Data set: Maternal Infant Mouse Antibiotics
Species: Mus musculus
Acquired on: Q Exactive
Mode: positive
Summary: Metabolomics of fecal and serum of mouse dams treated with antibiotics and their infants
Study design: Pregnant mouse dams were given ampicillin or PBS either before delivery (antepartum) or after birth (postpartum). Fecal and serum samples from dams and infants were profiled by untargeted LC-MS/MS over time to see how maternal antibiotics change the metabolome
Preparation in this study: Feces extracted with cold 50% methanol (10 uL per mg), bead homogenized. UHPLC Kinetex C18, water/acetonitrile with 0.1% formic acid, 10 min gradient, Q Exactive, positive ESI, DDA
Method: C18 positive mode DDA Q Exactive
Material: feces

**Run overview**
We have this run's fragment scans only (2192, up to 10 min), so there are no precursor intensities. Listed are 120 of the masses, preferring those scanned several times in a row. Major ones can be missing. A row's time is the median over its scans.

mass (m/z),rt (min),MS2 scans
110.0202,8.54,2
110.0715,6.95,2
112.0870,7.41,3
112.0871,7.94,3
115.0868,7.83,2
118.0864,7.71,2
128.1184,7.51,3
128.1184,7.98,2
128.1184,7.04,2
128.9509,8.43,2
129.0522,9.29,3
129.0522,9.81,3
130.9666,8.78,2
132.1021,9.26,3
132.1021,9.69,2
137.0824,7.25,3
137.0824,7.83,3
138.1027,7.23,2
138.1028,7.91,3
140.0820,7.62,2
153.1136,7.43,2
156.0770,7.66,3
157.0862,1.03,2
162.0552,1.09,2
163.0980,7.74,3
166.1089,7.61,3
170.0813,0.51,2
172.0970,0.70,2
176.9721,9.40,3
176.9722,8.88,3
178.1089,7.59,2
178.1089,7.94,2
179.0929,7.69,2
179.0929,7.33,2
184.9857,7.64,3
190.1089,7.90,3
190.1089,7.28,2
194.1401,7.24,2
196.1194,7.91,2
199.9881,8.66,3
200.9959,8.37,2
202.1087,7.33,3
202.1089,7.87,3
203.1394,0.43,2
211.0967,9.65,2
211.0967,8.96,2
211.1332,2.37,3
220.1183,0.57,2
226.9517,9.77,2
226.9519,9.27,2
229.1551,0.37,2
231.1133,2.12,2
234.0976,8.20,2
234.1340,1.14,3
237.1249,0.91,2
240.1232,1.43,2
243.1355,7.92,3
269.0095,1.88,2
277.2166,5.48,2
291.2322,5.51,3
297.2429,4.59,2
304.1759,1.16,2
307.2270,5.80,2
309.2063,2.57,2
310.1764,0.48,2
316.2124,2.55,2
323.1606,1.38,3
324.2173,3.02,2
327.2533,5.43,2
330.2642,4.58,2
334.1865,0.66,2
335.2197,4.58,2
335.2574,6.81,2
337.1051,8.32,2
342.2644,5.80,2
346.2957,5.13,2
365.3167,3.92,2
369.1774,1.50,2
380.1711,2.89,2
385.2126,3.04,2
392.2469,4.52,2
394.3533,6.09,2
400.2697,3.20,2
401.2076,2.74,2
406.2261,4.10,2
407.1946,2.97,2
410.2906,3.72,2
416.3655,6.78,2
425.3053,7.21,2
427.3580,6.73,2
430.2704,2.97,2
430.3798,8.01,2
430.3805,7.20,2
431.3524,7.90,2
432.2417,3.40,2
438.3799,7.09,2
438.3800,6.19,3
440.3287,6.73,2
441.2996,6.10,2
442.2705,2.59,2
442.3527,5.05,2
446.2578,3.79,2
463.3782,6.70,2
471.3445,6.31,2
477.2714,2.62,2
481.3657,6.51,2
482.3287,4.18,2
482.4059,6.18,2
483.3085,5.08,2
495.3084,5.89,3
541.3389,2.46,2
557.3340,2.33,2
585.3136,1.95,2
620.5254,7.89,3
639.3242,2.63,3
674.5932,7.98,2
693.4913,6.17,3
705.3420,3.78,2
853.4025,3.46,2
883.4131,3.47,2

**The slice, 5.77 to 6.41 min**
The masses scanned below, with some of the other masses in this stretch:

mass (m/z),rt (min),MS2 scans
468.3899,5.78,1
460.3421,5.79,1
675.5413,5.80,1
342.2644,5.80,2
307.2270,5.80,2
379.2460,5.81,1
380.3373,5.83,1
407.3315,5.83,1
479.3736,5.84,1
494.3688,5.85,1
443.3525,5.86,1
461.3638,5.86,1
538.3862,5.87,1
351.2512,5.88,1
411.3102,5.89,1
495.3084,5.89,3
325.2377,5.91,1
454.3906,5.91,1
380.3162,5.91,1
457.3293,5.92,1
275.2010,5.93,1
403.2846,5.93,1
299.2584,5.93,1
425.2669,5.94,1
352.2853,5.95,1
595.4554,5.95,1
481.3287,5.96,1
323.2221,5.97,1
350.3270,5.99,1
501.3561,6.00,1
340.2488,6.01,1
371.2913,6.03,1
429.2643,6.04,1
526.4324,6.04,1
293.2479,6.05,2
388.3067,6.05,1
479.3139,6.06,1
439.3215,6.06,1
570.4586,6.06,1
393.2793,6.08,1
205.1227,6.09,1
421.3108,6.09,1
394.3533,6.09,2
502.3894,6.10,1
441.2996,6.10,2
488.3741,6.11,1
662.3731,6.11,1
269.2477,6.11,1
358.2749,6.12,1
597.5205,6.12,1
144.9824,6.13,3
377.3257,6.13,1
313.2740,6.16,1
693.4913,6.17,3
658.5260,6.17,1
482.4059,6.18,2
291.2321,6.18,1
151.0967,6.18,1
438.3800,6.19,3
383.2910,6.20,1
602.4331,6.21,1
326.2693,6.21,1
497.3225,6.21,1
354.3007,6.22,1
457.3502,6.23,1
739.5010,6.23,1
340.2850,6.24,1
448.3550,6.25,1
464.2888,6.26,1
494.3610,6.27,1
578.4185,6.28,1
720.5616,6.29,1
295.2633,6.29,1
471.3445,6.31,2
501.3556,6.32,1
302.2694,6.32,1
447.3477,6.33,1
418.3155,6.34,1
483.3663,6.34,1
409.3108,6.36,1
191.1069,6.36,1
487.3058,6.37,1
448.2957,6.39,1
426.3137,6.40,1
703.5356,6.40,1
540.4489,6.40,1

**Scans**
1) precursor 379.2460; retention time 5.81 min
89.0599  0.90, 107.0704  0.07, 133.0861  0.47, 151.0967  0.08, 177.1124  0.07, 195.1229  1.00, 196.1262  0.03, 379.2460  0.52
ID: Likely formula C20H36O5 ([M+Na]+, ion C20H36NaO5+). Another ion of the same compound would help confirm this.
Peak assignments: 379.2460 = C20H36NaO5+ precursor; 195.1229 = C8H19O5+; 151.0967 = C6H15O4+; 107.0704 = C4H11O3+

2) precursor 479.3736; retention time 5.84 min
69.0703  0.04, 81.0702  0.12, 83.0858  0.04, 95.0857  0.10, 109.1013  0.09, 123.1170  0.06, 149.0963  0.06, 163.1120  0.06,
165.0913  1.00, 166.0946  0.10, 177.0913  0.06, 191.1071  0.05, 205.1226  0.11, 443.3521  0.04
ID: Likely formula C29H50O5 ([M+H]+, ion C29H51O5+). Class: Prenol lipids.
Peak assignments: 205.1226 = C13H17O2+; 191.1071 = C12H15O2+; 177.0913 = C11H13O2+; 165.0913 = C10H13O2+; 163.1120 = C11H15O+; 149.0963 = C10H13O+; 123.1170 = C9H15+; 109.1013 = C8H13+; 95.0857 = C7H11+; 83.0858 = C6H11+; 81.0702 = C6H9+

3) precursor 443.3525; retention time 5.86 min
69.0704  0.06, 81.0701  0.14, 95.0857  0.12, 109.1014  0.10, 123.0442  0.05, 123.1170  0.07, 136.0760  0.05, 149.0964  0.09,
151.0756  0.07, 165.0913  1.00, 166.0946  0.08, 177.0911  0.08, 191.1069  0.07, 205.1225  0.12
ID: Appears at about the same time as scan 2, and the two masses fit one molecule, C29H50O5, as [M+H]+ there and [M+H-2H2O]+ here. The ion is then C29H47O3+.
Possible structures (probability): 14% 13'-carboxy-alpha-tocopherol, Cc1c(C)c2c(c(C)c1O)CCC(C)(CCCC(C)CCCC(C)CCCC(C)C(=O)O)O2 as [M+H-H2O]+; 13% CC(C)=CCCC(C)=CCCC(C)=CCCC(C)(O)CCc1c(C)c(O)c(C)c(C)c1O as [M+H]+; 73% other
Peak assignments: 205.1225 = C13H17O2+; 191.1069 = C12H15O2+; 177.0911 = C11H13O2+; 165.0913 = C10H13O2+; 151.0756 = C9H11O2+; 149.0964 = C10H13O+; 123.1170 = C9H15+; 123.0442 = C7H7O2+; 109.1014 = C8H13+; 95.0857 = C7H11+; 81.0701 = C6H9+; 69.0704 = C5H9+

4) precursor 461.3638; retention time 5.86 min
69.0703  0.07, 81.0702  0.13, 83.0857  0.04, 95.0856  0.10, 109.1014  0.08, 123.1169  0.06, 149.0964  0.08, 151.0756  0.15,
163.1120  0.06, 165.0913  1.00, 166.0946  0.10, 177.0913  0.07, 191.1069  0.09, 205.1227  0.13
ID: The ion is C29H49O4+. Class: Prenol lipids.
Peak assignments: 205.1227 = C13H17O2+; 191.1069 = C12H15O2+; 177.0913 = C11H13O2+; 165.0913 = C10H13O2+; 163.1120 = C11H15O+; 151.0756 = C9H11O2+; 149.0964 = C10H13O+; 123.1169 = C9H15+; 109.1014 = C8H13+; 95.0856 = C7H11+; 83.0857 = C6H11+; 81.0702 = C6H9+; 69.0703 = C5H9+

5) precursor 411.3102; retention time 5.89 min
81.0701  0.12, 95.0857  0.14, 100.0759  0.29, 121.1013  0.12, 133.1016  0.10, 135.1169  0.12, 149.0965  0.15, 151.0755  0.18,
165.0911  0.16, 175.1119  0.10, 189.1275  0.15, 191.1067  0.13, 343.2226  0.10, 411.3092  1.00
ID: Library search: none. No formula scored well. By mass alone: 151.0755 C9H11O2+, 149.0965 C10H13O+, 135.1169 C10H15+, 133.1016 C10H13+, 100.0759 C5H10NO+, 95.0857 C7H11+, 81.0701 C6H9+.

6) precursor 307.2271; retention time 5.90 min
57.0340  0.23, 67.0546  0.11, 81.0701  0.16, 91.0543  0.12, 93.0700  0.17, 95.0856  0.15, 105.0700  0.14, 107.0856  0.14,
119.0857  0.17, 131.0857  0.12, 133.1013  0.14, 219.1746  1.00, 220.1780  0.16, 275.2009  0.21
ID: The ion is C19H31O3+.
Peak assignments: 275.2009 = C18H27O2+; 219.1746 = C15H23O+; 133.1013 = C10H13+; 131.0857 = C10H11+; 119.0857 = C9H11+; 107.0856 = C8H11+; 105.0700 = C8H9+; 95.0856 = C7H11+; 93.0700 = C7H9+; 91.0543 = C7H7+; 81.0701 = C6H9+; 67.0546 = C5H7+; 57.0340 = C3H5O+

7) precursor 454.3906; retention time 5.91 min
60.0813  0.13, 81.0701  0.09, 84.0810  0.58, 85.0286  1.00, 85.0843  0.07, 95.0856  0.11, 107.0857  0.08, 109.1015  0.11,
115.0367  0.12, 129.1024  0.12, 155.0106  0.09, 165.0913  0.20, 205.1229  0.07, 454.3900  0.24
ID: The ion is C27H52NO4+. Class: Fatty Acyls.
Peak assignments: 454.3900 = C27H52NO4+ precursor; 205.1229 = C13H17O2+; 165.0913 = C10H13O2+; 109.1015 = C8H13+; 107.0857 = C8H11+; 95.0856 = C7H11+; 85.0286 = C4H5O2+; 84.0810 = C5H10N+; 81.0701 = C6H9+; 60.0813 = C3H10N+

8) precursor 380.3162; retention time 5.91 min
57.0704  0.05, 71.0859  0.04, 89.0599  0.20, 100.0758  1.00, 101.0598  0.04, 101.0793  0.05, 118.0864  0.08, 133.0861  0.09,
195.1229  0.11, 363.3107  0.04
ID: Likely formula C23H41NO3 ([M+H]+, ion C23H42NO3+).
Peak assignments: 118.0864 = C5H12NO2+; 101.0598 = C5H9O2+; 100.0758 = C5H10NO+; 71.0859 = C5H11+; 57.0704 = C4H9+

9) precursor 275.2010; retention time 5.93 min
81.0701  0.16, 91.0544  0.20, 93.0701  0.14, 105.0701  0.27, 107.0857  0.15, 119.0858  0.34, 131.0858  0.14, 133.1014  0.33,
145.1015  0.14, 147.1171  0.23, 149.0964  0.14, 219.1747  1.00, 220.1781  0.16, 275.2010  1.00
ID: The ion is C18H27O2+. Class: Fatty Acyls.
Peak assignments: 275.2010 = C18H27O2+ precursor; 219.1747 = C15H23O+; 149.0964 = C10H13O+; 147.1171 = C11H15+; 145.1015 = C11H13+; 133.1014 = C10H13+; 131.0858 = C10H11+; 119.0858 = C9H11+; 107.0857 = C8H11+; 105.0701 = C8H9+; 93.0701 = C7H9+; 91.0544 = C7H7+; 81.0701 = C6H9+

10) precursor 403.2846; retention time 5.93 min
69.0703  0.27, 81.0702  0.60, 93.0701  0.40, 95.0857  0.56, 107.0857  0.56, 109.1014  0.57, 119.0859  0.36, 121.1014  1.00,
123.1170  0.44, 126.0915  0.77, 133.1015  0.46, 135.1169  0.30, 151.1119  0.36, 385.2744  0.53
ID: The ion is C25H39O4+.
Peak assignments: 385.2744 = C25H37O3+; 151.1119 = C10H15O+; 135.1169 = C10H15+; 133.1015 = C10H13+; 123.1170 = C9H15+; 119.0859 = C9H11+; 109.1014 = C8H13+; 107.0857 = C8H11+; 95.0857 = C7H11+; 93.0701 = C7H9+; 81.0702 = C6H9+; 69.0703 = C5H9+

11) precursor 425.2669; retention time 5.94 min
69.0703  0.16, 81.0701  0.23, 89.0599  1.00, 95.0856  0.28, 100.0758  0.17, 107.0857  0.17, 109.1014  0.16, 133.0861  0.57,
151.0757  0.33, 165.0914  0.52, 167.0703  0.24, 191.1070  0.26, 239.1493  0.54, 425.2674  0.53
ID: The ion is C25H38NaO4+. Another ion of the same compound would help confirm this.
Peak assignments: 425.2674 = C25H38NaO4+ precursor; 191.1070 = C12H15O2+; 167.0703 = C9H11O3+; 165.0914 = C10H13O2+; 151.0757 = C9H11O2+; 109.1014 = C8H13+; 107.0857 = C8H11+; 95.0856 = C7H11+; 81.0701 = C6H9+; 69.0703 = C5H9+

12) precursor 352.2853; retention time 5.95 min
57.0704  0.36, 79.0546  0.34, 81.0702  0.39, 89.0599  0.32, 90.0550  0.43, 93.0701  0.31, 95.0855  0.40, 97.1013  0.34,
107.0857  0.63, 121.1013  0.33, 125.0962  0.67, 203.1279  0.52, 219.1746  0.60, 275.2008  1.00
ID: The ion is C21H38NO3+.
Peak assignments: 275.2008 = C18H27O2+; 219.1746 = C15H23O+; 125.0962 = C8H13O+; 107.0857 = C8H11+; 97.1013 = C7H13+; 95.0855 = C7H11+; 93.0701 = C7H9+; 81.0702 = C6H9+; 79.0546 = C6H7+; 57.0704 = C4H9+

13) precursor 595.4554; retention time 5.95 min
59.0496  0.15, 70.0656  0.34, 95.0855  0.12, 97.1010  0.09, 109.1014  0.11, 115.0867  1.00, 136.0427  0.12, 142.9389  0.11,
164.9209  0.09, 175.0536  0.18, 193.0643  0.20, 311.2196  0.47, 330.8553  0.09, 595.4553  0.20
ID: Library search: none. No formula scored well. By mass alone: 115.0867 C5H11N2O+, 109.1014 C8H13+, 97.1010 C7H13+, 95.0855 C7H11+, 70.0656 C4H8N+, 59.0496 C3H7O+.

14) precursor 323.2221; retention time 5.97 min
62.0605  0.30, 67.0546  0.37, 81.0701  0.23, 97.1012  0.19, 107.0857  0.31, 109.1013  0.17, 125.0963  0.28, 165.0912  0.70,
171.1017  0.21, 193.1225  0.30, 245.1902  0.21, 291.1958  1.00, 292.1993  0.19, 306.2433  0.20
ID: Tentatively the lipid FA 18:4;O2 methyl ester (C19H30O4, [M+H]+).
Peak assignments: 291.1958 = C18H27O3+; 245.1902 = C17H25O+; 193.1225 = C12H17O2+; 171.1017 = C9H15O3+; 165.0912 = C10H13O2+; 125.0963 = C8H13O+; 109.1013 = C8H13+; 107.0857 = C8H11+; 97.1012 = C7H13+; 81.0701 = C6H9+; 67.0546 = C5H7+

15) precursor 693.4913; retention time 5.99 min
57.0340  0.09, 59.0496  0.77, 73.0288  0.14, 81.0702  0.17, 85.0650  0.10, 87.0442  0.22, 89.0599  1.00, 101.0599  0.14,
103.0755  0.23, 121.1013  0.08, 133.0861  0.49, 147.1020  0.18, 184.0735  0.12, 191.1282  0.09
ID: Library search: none. Ranked ion formulas (unconfirmed): C35H69N2O11+, score 0.11. By mass alone: 147.1020 C7H15O3+, 133.0861 C6H13O3+, 103.0755 C5H11O2+, 101.0599 C5H9O2+, 89.0599 C4H9O2+, 87.0442 C4H7O2+, 85.0650 C5H9O+, 81.0702 C6H9+, 73.0288 C3H5O2+, 59.0496 C3H7O+, 57.0340 C3H5O+.

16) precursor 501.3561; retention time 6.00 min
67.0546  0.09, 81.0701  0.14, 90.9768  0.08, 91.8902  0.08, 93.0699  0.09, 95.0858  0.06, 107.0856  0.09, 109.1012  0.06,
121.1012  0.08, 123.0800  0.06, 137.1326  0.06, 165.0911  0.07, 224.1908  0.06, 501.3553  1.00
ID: Best ion formula, uncertain: C31H49O5+. This scan alone may not settle the call.
Peak assignments: 501.3553 = C31H49O5+ precursor; 165.0911 = C10H13O2+; 137.1326 = C10H17+; 123.0800 = C8H11O+; 109.1012 = C8H13+; 107.0856 = C8H11+; 95.0858 = C7H11+; 93.0699 = C7H9+; 81.0701 = C6H9+; 67.0546 = C5H7+

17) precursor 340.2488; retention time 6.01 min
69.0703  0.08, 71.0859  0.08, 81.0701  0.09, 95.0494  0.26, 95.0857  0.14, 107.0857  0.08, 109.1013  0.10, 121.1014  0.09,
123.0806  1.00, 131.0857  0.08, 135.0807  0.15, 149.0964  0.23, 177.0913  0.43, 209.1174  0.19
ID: Appears at about the same time as scan 14, and together they fit one molecule, C19H30O4, as [M+H]+ there and [M+NH4]+ here. So this ion is probably C19H34NO4+.
Peak assignments: 209.1174 = C12H17O3+; 177.0913 = C11H13O2+; 149.0964 = C10H13O+; 135.0807 = C9H11O+; 131.0857 = C10H11+; 123.0806 = C8H11O+; 109.1013 = C8H13+; 107.0857 = C8H11+; 95.0857 = C7H11+; 95.0494 = C6H7O+; 81.0701 = C6H9+; 71.0859 = C5H11+; 69.0703 = C5H9+

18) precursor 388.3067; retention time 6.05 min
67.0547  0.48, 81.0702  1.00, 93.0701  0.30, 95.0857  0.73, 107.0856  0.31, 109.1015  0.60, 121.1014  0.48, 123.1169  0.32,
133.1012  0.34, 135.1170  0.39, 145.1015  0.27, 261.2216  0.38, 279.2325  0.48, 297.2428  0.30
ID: The ion is C21H42NO5+.
Peak assignments: 297.2428 = C18H33O3+; 279.2325 = C18H31O2+; 261.2216 = C18H29O+; 145.1015 = C11H13+; 135.1170 = C10H15+; 133.1012 = C10H13+; 123.1169 = C9H15+; 109.1015 = C8H13+; 107.0856 = C8H11+; 95.0857 = C7H11+; 93.0701 = C7H9+; 81.0702 = C6H9+; 67.0547 = C5H7+

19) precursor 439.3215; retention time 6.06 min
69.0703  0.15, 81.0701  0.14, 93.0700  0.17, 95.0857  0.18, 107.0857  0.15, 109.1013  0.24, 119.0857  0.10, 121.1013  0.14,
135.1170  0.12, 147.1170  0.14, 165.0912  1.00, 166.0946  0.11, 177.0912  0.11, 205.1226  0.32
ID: The ion is C29H43O3+. Class: Prenol lipids.
Possible structures (probability): 15% CC(=CCCC(C)=CCCC1(C)CCc2c(C)c(O)c(C)c(C)c2O1)CCC=C(CO)CO as [M+H-H2O]+; 4% CC(=CCCC(C)=CCCC1(C)CCc2c(C)c(O)c(C)c(C)c2O1)CCC=C1COC1 as [M+H]+; 4% CC(=CCCC(C)=CCCC(C)(O)CCc1c(C)c(O)c(C)c(C)c1O)CCC=C1COC1 as [M+H-H2O]+; 77% other
Peak assignments: 205.1226 = C13H17O2+; 177.0912 = C11H13O2+; 165.0912 = C10H13O2+; 147.1170 = C11H15+; 135.1170 = C10H15+; 119.0857 = C9H11+; 109.1013 = C8H13+; 107.0857 = C8H11+; 95.0857 = C7H11+; 93.0700 = C7H9+; 81.0701 = C6H9+; 69.0703 = C5H9+

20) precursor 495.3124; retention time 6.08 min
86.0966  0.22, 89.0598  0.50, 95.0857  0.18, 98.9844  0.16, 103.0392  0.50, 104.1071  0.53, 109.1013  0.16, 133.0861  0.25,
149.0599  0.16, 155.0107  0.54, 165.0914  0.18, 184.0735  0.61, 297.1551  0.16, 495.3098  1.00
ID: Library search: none. No formula scored well. By mass alone: 165.0914 C10H13O2+, 133.0861 C6H13O3+, 109.1013 C8H13+, 104.1071 C5H14NO+, 103.0392 C4H7O3+, 95.0857 C7H11+, 89.0598 C4H9O2+, 86.0966 C5H12N+.

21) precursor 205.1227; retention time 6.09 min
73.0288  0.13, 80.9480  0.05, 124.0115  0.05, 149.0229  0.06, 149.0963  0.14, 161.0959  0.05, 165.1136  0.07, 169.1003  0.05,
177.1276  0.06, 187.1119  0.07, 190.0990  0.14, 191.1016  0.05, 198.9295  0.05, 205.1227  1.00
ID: The ion is C13H17O2+.
Possible structures for C13H16O2 [M+H]+ (probability): 7% 4,5a,6,9,9a,9b-hexahydro-1H-dibenzofuran-4a-carbaldehyde, O=CC12CC=CCC1C1CC=CCC1O2; 7% 3,5,6,8-tetramethyl-2,3-dihydrochromen-4-one, Cc1cc(C)c2c(c1C)C(=O)C(C)CO2; 86% other
Peak assignments: 205.1227 = C13H17O2+ precursor; 190.0990 = C12H14O2+•; 187.1119 = C13H15O+; 177.1276 = C12H17O+; 161.0959 = C11H13O+; 149.0963 = C10H13O+; 73.0288 = C3H5O2+

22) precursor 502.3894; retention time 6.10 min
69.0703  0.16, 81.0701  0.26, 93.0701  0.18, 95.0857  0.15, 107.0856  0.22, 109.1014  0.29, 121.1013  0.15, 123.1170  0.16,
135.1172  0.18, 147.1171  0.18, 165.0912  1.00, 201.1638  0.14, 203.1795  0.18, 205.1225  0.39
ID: The ion is C31H52NO4+. Class: Prenol lipids.
Peak assignments: 205.1225 = C13H17O2+; 203.1795 = C15H23+; 201.1638 = C15H21+; 165.0912 = C10H13O2+; 147.1171 = C11H15+; 135.1172 = C10H15+; 123.1170 = C9H15+; 109.1014 = C8H13+; 107.0856 = C8H11+; 95.0857 = C7H11+; 93.0701 = C7H9+; 81.0701 = C6H9+; 69.0703 = C5H9+

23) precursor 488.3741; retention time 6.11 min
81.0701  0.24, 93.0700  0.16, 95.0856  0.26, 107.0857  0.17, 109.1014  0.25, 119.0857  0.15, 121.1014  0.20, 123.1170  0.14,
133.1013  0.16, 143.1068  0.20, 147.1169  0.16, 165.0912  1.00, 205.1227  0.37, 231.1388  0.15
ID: The ion is C30H50NO4+. Class: Prenol lipids.
Peak assignments: 231.1388 = C15H19O2+; 205.1227 = C13H17O2+; 165.0912 = C10H13O2+; 147.1169 = C11H15+; 143.1068 = C8H15O2+; 133.1013 = C10H13+; 123.1170 = C9H15+; 119.0857 = C9H11+; 109.1014 = C8H13+; 107.0857 = C8H11+; 95.0856 = C7H11+; 93.0700 = C7H9+; 81.0701 = C6H9+

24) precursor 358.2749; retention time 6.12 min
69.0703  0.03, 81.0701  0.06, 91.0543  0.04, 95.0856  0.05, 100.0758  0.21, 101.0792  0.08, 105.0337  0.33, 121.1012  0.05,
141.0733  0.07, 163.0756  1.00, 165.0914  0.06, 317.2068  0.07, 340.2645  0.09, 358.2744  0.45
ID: Best formula C23H35NO2 as [M+H]+; not identified further.
Peak assignments: 358.2744 = C23H36NO2+ precursor; 340.2645 = C23H34NO+; 165.0914 = C10H13O2+; 163.0756 = C10H11O2+; 105.0337 = C7H5O+; 100.0758 = C5H10NO+; 95.0856 = C7H11+; 91.0543 = C7H7+; 81.0701 = C6H9+

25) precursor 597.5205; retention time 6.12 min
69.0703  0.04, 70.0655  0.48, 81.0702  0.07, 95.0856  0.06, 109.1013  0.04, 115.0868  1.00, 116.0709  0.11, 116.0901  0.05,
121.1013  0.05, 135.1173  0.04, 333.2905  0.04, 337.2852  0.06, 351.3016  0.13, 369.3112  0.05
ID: Likely formula C35H68N2O5 ([M+H]+, ion C35H69N2O5+).
Possible structures for C35H68N2O5 [M+H]+ (probability): 10% CCCCCCCCCCCCC(CC(=O)NC(CCCN)C(=O)O)OC(=O)CCCCCCCCCCCC(C)C (in silico); 5% CC(C)CCCCCCCCCCCC(=O)OC(CCCCCCCCCC(C)C)CC(=O)NC(CCCN)C(=O)O (in silico); 3% CCCCCCCCCCCCCCC(=O)OC(CCCCCCC)CCCCCCC(=O)NC(CCCN)C(=O)O; 3% 5-amino-2-(9-undecanoyloxynonadecanoylamino)pentanoic acid, CCCCCCCCCCC(=O)OC(CCCCCCCCCC)CCCCCCCC(=O)NC(CCCN)C(=O)O; 79% other
Peak assignments: 369.3112 = C21H41N2O3+; 351.3016 = C21H39N2O2+; 337.2852 = C20H37N2O2+; 116.0709 = C5H10NO2+; 115.0868 = C5H11N2O+; 95.0856 = C7H11+; 81.0702 = C6H9+; 70.0655 = C4H8N+; 69.0703 = C5H9+

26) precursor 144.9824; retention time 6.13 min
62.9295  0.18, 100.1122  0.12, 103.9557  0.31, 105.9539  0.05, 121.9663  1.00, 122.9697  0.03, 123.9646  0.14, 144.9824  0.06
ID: Reads as inorganic or metal-containing ion.

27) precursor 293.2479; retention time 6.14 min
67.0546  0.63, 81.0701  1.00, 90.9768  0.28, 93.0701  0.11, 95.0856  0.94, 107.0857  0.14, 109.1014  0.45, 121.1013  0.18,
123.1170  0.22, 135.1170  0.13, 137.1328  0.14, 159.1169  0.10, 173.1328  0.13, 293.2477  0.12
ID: Tentatively the lipid FA 18:3 methyl ester (C19H32O2, [M+H]+).
Peak assignments: 293.2477 = C19H33O2+ precursor; 159.1169 = C12H15+; 137.1328 = C10H17+; 135.1170 = C10H15+; 123.1170 = C9H15+; 109.1014 = C8H13+; 107.0857 = C8H11+; 95.0856 = C7H11+; 93.0701 = C7H9+; 81.0701 = C6H9+; 67.0546 = C5H7+

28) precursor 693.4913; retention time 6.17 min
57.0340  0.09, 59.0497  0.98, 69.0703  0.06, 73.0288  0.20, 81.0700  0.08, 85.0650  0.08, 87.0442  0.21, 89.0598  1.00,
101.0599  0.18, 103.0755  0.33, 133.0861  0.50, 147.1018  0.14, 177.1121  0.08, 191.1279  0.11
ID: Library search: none. Ranked ion formulas (unconfirmed): C35H69N2O11+, score 0.12. By mass alone: 147.1018 C7H15O3+, 133.0861 C6H13O3+, 103.0755 C5H11O2+, 101.0599 C5H9O2+, 89.0598 C4H9O2+, 87.0442 C4H7O2+, 85.0650 C5H9O+, 81.0700 C6H9+, 73.0288 C3H5O2+, 69.0703 C5H9+, 59.0497 C3H7O+, 57.0340 C3H5O+.

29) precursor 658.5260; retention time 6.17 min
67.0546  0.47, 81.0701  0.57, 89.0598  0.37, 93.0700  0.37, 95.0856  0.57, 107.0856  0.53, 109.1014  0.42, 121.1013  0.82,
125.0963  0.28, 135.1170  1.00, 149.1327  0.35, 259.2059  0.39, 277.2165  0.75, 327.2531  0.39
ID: Likely formula C37H68O8 ([M+NH4]+, ion C37H72NO8+).
Peak assignments: 327.2531 = C19H35O4+; 277.2165 = C18H29O2+; 259.2059 = C18H27O+; 149.1327 = C11H17+; 135.1170 = C10H15+; 125.0963 = C8H13O+; 109.1014 = C8H13+; 107.0856 = C8H11+; 95.0856 = C7H11+; 93.0700 = C7H9+; 81.0701 = C6H9+; 67.0546 = C5H7+

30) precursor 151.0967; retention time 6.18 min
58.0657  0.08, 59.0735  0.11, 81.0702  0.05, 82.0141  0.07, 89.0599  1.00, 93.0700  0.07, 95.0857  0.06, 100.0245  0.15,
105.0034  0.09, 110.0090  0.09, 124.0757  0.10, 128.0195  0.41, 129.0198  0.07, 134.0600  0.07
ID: The ion is C6H15O4+. May be an in-source fragment.
Peak assignments: 89.0599 = C4H9O2+

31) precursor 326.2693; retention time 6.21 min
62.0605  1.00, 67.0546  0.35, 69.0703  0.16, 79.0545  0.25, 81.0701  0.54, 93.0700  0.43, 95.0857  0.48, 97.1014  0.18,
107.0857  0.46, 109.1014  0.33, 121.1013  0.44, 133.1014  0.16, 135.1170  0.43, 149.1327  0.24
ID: The ion is C19H36NO3+.
Peak assignments: 149.1327 = C11H17+; 135.1170 = C10H15+; 133.1014 = C10H13+; 109.1014 = C8H13+; 107.0857 = C8H11+; 97.1014 = C7H13+; 95.0857 = C7H11+; 93.0700 = C7H9+; 81.0701 = C6H9+; 79.0545 = C6H7+; 69.0703 = C5H9+; 67.0546 = C5H7+; 62.0605 = C2H8NO+

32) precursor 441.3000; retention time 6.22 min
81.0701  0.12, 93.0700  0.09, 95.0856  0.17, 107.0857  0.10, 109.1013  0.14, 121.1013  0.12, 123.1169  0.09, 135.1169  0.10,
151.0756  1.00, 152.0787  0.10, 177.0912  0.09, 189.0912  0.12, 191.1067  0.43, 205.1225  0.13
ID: Best ion formula, uncertain: C28H41O4+.
Possible structures for C28H40O4 [M+H]+ (probability): 33% 13'-carboxy-gamma-tocotrienol, CC(=CCCC(C)=CCCC1(C)CCc2cc(O)c(C)c(C)c2O1)CCC=C(C)C(=O)O; 5% CC(=CCCC1(C)CCc2cc(O)cc(C)c2O1)CCC=C(C)CC(C)C=C(C)C(=O)O; 3% CC(=CCCC(C)=CCCC1(C)CCc2c(C)c(O)cc(C)c2O1)CCC=C(C)C(=O)O; 59% other
Peak assignments: 205.1225 = C13H17O2+; 191.1067 = C12H15O2+; 189.0912 = C12H13O2+; 177.0912 = C11H13O2+; 151.0756 = C9H11O2+; 135.1169 = C10H15+; 123.1169 = C9H15+; 109.1013 = C8H13+; 107.0857 = C8H11+; 95.0856 = C7H11+; 93.0700 = C7H9+; 81.0701 = C6H9+

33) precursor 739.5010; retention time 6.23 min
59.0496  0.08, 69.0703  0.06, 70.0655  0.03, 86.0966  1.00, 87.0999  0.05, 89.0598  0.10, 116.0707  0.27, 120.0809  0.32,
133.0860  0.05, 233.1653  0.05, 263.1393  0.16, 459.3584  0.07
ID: Likely formula C42H66N4O7 ([M+H]+, ion C42H67N4O7+).
Possible structures for C42H66N4O7 [M+H]+ (probability): 18% CCCCCC=CCC=CCCCCCCCC(=O)NC(C(=O)NC(C(=O)NC(Cc1ccccc1)C(=O)N1CCCC1C(=O)O)C(C)CC)C(C)O (in silico); 82% other
Peak assignments: 459.3584 = C28H47N2O3+; 263.1393 = C14H19N2O3+; 233.1653 = C14H21N2O+; 120.0809 = C8H10N+; 116.0707 = C5H10NO2+; 86.0966 = C5H12N+; 69.0703 = C5H9+; 59.0496 = C3H7O+

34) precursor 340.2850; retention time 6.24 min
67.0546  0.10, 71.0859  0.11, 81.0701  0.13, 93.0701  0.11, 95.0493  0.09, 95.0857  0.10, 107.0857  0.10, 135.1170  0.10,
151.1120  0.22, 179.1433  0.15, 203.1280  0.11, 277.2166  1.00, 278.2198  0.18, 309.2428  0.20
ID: The ion is C20H38NO3+.
Peak assignments: 309.2428 = C19H33O3+; 277.2166 = C18H29O2+; 179.1433 = C12H19O+; 151.1120 = C10H15O+; 135.1170 = C10H15+; 107.0857 = C8H11+; 95.0857 = C7H11+; 95.0493 = C6H7O+; 93.0701 = C7H9+; 81.0701 = C6H9+; 71.0859 = C5H11+; 67.0546 = C5H7+

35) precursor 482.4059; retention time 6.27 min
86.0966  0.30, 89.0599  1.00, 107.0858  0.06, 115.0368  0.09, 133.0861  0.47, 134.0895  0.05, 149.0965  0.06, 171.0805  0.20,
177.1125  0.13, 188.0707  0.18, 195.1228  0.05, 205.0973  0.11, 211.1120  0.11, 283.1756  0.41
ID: Best ion formula, uncertain: C25H56NO7+.
Peak assignments: 283.1756 = C12H27O7+; 195.1228 = C8H19O5+; 149.0965 = C10H13O+; 107.0858 = C8H11+

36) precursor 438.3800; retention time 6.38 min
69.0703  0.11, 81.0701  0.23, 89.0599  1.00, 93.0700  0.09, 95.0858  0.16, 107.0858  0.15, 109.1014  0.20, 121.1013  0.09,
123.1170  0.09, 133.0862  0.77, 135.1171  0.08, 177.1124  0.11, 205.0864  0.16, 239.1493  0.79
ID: Likely formula C23H48O6 ([M+NH4]+, ion C23H52NO6+). Class: Organooxygen compounds. This scan alone may not settle the call.
Peak assignments: 239.1493 = C10H23O6+; 135.1171 = C10H15+; 123.1170 = C9H15+; 109.1014 = C8H13+; 107.0858 = C8H11+; 95.0858 = C7H11+; 93.0700 = C7H9+; 81.0701 = C6H9+; 69.0703 = C5H9+

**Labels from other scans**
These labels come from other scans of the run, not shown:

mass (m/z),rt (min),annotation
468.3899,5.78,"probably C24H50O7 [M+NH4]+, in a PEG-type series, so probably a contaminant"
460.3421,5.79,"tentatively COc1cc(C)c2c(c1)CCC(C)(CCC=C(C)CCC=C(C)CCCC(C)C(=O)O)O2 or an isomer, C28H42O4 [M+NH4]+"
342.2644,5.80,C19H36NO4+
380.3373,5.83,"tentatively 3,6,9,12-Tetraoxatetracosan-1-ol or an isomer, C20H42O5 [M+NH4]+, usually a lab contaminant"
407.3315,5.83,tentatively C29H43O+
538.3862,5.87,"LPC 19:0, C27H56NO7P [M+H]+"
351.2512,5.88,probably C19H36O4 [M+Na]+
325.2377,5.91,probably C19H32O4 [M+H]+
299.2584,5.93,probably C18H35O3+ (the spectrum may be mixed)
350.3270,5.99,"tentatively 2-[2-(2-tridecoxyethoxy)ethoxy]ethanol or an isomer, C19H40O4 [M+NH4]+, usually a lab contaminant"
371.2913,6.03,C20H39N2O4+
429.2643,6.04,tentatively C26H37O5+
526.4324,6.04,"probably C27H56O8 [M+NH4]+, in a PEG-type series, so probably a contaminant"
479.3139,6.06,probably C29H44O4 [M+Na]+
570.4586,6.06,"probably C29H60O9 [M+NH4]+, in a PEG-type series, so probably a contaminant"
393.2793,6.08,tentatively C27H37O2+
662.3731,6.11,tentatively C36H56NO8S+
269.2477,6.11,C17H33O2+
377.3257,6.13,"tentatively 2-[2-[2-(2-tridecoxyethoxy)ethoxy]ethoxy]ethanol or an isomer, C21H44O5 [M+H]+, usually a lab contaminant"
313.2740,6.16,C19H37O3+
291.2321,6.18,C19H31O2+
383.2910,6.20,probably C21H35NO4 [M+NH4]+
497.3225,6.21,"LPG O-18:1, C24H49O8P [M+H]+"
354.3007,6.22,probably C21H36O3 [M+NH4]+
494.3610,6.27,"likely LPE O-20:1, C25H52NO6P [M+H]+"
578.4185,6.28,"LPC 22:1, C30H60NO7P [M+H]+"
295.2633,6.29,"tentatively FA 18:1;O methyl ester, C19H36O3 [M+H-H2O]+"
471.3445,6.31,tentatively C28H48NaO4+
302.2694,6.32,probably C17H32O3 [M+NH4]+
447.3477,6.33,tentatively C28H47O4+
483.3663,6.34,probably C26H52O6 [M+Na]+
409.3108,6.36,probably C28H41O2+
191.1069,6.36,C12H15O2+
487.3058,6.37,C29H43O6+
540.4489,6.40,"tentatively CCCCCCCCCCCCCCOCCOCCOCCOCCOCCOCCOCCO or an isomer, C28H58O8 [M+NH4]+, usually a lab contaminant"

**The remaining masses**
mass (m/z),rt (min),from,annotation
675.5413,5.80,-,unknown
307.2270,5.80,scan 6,C19H31O3+
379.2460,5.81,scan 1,probably C20H36O5 [M+Na]+
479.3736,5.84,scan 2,probably C29H50O5 [M+H]+
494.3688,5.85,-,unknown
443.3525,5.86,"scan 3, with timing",probably [M+H-2H2O]+ of the molecule that gives 479.3736 (C29H50O5)
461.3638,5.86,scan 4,C29H49O4+
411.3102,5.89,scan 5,unknown
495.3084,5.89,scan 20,unknown
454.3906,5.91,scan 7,C27H52NO4+
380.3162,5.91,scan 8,probably C23H41NO3 [M+H]+
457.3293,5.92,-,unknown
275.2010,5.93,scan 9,C18H27O2+
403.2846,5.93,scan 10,C25H39O4+
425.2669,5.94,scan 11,probably C25H38NaO4+
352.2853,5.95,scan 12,C21H38NO3+
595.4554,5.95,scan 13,unknown
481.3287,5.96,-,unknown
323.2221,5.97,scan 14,"tentatively FA 18:4;O2 methyl ester, C19H30O4 [M+H]+"
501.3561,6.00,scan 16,tentatively C31H49O5+
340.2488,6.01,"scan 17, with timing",probably [M+NH4]+ of the molecule that gives 323.2221 (tentatively FA 18:4;O2 methyl ester)
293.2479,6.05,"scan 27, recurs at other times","tentatively FA 18:3 methyl ester, C19H32O2 [M+H]+ (perhaps background, or a peak's tail)"
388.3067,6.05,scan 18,C21H42NO5+
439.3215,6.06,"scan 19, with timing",probably [M+H-H2O]+ of the molecule that gives 479.3139 (C29H44O4)
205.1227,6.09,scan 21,C13H17O2+
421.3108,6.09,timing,probably [M+H-2H2O]+ of the molecule that gives 479.3139 (C29H44O4)
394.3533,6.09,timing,"probably [M+NH4]+ of the molecule that gives 377.3257 (C21H44O5), usually a lab contaminant"
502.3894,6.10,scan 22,C31H52NO4+
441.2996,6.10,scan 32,tentatively C28H41O4+
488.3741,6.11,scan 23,C30H50NO4+
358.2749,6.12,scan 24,probably C23H35NO2 [M+H]+
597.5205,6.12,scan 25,probably C35H68N2O5 [M+H]+
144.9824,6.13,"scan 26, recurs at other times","probably an inorganic or metal-containing ion (perhaps background, or a peak's tail)"
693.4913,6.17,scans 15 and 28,unknown
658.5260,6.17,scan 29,probably C37H68O8 [M+NH4]+
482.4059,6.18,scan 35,"tentatively C25H56NO7+, in a PEG-type series, so probably a contaminant"
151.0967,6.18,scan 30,C6H15O4+
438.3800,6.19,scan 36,"probably C23H48O6 [M+NH4]+, in a PEG-type series, so probably a contaminant"
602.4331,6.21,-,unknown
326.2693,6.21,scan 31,C19H36NO3+
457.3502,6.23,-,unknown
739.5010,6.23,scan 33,probably C42H66N4O7 [M+H]+
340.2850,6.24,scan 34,C20H38NO3+
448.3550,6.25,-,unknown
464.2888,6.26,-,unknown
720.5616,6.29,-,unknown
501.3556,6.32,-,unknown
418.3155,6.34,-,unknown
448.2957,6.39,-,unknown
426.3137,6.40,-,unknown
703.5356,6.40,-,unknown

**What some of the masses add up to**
- At 5.84 min, 2 masses probably come from one molecule, C29H50O5: 479.3736 [M+H]+ and 443.3525 [M+H-2H2O]+.
- At 5.97 min, 2 masses probably come from one molecule, tentatively FA 18:4;O2 methyl ester (C19H30O4): 323.2221 [M+H]+ and 340.2488 [M+NH4]+.
- At 6.06 min, 3 masses probably come from one molecule, C29H44O4: 479.3139 [M+Na]+, 439.3215 [M+H-H2O]+ and 421.3108 [M+H-2H2O]+.
- At 6.13 min, 2 masses probably come from one molecule, tentatively 2-[2-[2-(2-tridecoxyethoxy)ethoxy]ethoxy]ethanol or an isomer (C21H44O5), usually a lab contaminant: 377.3257 [M+H]+ and 394.3533 [M+NH4]+.